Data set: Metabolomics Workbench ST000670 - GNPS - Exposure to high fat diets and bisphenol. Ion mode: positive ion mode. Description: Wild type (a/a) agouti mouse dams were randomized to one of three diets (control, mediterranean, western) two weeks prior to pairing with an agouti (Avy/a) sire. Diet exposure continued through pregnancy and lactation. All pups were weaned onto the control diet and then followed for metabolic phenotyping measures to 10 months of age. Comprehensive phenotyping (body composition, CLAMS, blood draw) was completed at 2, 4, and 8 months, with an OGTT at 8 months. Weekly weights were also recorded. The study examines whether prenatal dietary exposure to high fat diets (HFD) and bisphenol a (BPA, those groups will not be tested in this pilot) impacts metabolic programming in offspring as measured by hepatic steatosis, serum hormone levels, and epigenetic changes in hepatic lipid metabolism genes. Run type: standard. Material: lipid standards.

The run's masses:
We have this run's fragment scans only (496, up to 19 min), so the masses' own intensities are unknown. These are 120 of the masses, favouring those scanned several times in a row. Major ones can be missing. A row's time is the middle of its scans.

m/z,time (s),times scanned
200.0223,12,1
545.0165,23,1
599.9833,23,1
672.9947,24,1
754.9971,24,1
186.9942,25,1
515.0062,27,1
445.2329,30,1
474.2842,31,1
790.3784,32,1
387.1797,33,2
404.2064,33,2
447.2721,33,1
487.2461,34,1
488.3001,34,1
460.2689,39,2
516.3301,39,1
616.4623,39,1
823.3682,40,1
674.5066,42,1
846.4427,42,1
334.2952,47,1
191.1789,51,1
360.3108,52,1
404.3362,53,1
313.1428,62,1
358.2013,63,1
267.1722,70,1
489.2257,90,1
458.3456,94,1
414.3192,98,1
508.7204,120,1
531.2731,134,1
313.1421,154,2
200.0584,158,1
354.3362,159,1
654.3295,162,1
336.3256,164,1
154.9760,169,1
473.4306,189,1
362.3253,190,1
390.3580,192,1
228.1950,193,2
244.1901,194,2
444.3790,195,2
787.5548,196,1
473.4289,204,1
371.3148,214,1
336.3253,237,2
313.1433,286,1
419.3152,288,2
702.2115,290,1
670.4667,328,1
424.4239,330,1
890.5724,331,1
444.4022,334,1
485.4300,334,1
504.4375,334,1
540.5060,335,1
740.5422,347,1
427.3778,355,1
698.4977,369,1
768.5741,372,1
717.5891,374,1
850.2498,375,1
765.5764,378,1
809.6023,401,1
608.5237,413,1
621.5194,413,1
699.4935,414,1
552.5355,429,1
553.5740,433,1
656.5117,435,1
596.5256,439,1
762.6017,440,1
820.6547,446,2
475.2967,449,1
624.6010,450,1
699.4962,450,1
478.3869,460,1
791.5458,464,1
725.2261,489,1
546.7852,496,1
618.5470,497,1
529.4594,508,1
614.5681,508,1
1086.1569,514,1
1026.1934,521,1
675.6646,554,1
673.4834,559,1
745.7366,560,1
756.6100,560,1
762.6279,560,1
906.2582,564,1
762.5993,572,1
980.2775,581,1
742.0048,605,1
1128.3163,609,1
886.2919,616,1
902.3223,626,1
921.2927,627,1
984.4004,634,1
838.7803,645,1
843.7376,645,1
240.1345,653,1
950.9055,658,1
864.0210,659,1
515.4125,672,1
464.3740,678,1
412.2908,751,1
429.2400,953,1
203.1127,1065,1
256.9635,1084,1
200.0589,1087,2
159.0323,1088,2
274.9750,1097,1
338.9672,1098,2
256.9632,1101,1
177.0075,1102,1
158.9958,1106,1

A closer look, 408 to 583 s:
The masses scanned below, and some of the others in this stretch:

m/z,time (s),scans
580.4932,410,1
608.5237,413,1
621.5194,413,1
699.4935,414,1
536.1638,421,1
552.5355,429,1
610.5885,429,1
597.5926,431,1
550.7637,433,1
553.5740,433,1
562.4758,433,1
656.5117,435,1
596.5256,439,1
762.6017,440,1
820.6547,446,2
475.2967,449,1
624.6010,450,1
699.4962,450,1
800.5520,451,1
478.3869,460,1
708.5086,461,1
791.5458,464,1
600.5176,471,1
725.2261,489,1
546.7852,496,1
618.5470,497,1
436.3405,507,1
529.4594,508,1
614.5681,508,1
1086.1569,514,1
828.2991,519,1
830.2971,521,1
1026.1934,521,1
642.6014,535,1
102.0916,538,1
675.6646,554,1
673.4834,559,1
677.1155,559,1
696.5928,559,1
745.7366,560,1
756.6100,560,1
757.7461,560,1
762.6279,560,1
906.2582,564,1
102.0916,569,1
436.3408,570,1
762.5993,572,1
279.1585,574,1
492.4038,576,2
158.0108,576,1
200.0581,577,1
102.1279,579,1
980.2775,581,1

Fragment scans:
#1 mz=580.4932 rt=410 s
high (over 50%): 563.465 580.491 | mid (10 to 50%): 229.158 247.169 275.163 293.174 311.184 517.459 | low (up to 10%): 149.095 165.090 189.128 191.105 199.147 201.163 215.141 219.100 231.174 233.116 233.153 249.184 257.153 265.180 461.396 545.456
C35H66NO5+; most likely C35H62O5 as [M+NH4]+. No structure assigned.
Peaks:
- 580.491 = C35H66NO5+ (precursor)
- 563.465 = C35H63O5+ loss of NH3
- 517.459 = C34H61O3+ loss of CH5NO2
- 311.184 = C17H27O5+
- 293.174 = C17H25O4+
- 275.163 = C17H23O3+
- 257.153 = C17H21O2+
- 247.169 = C16H23O2+
- 229.158 = C16H21O+
- 191.105 = C12H15O2+
- 149.095 = C10H13O+

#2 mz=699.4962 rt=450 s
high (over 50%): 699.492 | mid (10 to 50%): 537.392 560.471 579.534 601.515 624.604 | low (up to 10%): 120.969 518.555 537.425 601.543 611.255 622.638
Best ion formula, uncertain: C37H73NaO8P+. This scan alone may not settle the call.
Peaks:
- 699.492 = C37H73NaO8P+ (precursor)
- 601.515 = C37H70NaO4+ loss of H3PO4
- 579.534 = C35H72NaO4+ loss of C2HO4P
- 537.392 = C28H58O7P+ loss of C9H15NaO
- 120.969 = C2H2O4P+

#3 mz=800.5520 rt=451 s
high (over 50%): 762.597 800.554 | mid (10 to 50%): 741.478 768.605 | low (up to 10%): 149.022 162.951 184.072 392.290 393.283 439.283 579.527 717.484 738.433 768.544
Best ion formula, uncertain: C45H80NNaO7P+. Another ion of the same compound would help confirm this. Some main peaks are unassigned, so the spectrum may be mixed.

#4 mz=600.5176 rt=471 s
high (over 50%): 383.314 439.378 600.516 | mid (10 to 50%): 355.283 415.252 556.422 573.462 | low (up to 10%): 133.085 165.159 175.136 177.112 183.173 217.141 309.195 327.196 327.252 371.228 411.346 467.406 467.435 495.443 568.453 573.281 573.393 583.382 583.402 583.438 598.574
triacylglycerol; TG 32:0; C35H66O6; [M+NH4]+. Sum composition; the individual chains are not resolved.
Peaks:
- 600.516 = C35H70NO6+ (precursor)
- 467.406 = C29H55O4+ loss of C6H15NO2
- 439.378 = C27H51O4+ loss of C8H19NO2
- 411.346 = C25H47O4+ loss of C10H23NO2
- 383.314 = C23H43O4+
- 355.283 = C21H39O4+
- 327.252 = C19H35O4+
- 183.173 = C12H23O+

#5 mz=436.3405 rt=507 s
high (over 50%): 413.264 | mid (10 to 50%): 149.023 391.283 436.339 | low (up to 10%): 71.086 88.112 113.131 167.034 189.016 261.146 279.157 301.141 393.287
The ion is C26H46NO4+. This scan alone may not settle the call. Some main peaks are unassigned, so the spectrum may be mixed.

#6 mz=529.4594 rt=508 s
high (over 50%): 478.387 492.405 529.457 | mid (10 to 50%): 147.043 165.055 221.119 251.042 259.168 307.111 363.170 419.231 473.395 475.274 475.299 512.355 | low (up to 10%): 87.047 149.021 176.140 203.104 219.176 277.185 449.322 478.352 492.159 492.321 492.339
The ion is C35H61O3+. This scan alone may not settle the call. Some main peaks are unassigned, so the spectrum may be mixed.

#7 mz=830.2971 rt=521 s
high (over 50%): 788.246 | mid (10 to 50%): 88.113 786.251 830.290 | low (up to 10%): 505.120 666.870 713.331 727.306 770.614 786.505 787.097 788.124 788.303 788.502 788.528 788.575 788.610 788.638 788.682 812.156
Precursor loses C3H6 to 788.246. Fragments with one fitting formula: 88.113 C5H14N+.

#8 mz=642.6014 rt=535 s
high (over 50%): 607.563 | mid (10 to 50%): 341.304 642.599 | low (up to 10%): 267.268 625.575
Best ion formula, uncertain: C39H80NO5+.
Peaks:
- 642.599 = C39H80NO5+ (precursor)
- 607.563 = C39H75O4+ loss of H2O + NH3
- 341.304 = C21H41O3+

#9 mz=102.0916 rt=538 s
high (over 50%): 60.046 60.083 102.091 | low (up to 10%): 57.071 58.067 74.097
Best ion formula, uncertain: C5H12NO+.

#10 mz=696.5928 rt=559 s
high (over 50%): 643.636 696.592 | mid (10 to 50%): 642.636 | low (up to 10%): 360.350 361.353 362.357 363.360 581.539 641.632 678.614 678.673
Reads as inorganic or metal-containing ion.

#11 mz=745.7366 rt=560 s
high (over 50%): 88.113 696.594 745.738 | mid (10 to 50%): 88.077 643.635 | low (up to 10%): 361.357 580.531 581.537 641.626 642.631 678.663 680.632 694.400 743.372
Fragments with one fitting formula: 88.113 C5H14N+, 88.077 C4H10NO+.

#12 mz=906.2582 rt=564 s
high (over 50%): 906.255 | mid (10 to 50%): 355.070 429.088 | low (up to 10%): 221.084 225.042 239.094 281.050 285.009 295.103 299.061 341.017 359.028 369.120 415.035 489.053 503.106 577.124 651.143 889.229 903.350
Reads as siloxane background ion.

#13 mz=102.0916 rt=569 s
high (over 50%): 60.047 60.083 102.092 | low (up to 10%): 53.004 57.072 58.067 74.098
Best ion formula, uncertain: C5H12NO+.

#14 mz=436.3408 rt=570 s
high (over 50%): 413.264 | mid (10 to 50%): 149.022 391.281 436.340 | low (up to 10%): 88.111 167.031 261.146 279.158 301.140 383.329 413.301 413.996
The ion is C26H46NO4+. This scan alone may not settle the call. Some main peaks are unassigned, so the spectrum may be mixed.

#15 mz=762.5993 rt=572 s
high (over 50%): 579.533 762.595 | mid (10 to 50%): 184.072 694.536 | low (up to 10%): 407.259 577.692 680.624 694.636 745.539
Tentatively the lipid PC 34:0 (C42H84NO8P, [M+H]+). This scan alone may not settle the call.
Peaks:
- 762.595 = C42H85NO8P+ (precursor)
- 694.536 = C37H77NO8P+ loss of C5H8
- 579.533 = C37H71O4+ loss of C5H14NO4P
- 184.072 = C5H15NO4P+

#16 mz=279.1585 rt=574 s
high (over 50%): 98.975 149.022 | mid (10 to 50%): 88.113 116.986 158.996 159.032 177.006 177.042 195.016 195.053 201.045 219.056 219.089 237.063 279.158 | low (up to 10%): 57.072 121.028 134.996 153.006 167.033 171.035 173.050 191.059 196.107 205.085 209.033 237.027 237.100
C16H23O4+; most likely C16H22O4 as [M+H]+. No structure assigned. Some main peaks are unassigned, so the spectrum may be mixed.

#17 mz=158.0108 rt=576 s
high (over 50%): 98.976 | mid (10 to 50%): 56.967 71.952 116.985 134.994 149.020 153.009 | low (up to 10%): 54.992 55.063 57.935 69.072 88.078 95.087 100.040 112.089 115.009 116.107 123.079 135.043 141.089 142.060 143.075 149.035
Reads as inorganic or metal-containing ion.

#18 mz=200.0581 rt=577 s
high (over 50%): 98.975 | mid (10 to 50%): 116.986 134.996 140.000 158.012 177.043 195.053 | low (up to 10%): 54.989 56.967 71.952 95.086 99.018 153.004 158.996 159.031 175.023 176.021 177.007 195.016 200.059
Probably not a sample metabolite as such: calcium adduct ion, CaC7H14NO3+.

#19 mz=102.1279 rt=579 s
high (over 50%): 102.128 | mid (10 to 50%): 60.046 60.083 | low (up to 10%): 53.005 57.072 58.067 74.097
Best ion formula, uncertain: C6H16N+.

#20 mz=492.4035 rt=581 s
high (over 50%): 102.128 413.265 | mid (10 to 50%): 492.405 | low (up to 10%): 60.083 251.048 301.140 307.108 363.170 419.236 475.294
Best ion formula, uncertain: C30H54NO4+. This scan alone may not settle the call.
Peaks:
- 492.405 = C30H54NO4+ (precursor)
- 102.128 = C6H16N+

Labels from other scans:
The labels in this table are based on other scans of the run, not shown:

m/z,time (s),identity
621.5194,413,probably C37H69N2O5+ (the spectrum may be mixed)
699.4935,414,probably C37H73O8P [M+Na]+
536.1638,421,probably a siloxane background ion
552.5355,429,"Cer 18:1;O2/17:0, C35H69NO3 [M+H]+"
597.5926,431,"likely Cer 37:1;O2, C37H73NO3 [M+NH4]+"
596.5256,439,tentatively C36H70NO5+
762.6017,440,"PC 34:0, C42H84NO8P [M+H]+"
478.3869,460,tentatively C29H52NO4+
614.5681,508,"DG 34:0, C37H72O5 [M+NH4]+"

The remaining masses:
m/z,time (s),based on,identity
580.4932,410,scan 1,probably C35H62O5 [M+NH4]+
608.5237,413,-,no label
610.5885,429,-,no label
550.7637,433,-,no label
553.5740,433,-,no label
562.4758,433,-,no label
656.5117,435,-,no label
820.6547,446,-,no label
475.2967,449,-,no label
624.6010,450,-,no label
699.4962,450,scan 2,tentatively C37H73NaO8P+
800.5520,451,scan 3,tentatively C45H80NNaO7P+ (the spectrum may be mixed)
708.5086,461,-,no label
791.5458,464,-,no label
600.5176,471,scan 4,"TG 32:0, C35H66O6 [M+NH4]+"
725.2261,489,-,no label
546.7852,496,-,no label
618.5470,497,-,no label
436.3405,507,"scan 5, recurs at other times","probably C26H46NO4+ (the spectrum may be mixed) (perhaps background, or a peak's tail)"
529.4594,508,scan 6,probably C35H61O3+ (the spectrum may be mixed)
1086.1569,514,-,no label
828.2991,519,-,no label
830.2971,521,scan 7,no label
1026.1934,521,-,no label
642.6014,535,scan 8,tentatively C39H80NO5+
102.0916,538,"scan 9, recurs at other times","tentatively C5H12NO+ (perhaps background, or a peak's tail)"
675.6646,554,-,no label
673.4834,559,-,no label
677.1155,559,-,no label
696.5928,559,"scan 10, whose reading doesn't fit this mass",no label
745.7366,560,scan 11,no label
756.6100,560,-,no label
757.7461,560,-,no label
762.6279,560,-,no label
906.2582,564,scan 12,probably a siloxane background ion
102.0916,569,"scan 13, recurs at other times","tentatively C5H12NO+ (perhaps background, or a peak's tail)"
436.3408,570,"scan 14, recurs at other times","probably C26H46NO4+ (the spectrum may be mixed) (perhaps background, or a peak's tail)"
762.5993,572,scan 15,"tentatively PC 34:0, C42H84NO8P [M+H]+"
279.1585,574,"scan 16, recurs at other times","probably C16H22O4 [M+H]+ (the spectrum may be mixed) (perhaps background, or a peak's tail)"
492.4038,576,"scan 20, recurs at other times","tentatively C30H54NO4+ (perhaps background, or a peak's tail)"
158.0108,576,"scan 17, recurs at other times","probably an inorganic or metal-containing ion (perhaps background, or a peak's tail)"
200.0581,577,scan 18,probably a calcium adduct ion
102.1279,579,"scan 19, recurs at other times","tentatively C6H16N+ (perhaps background, or a peak's tail)"
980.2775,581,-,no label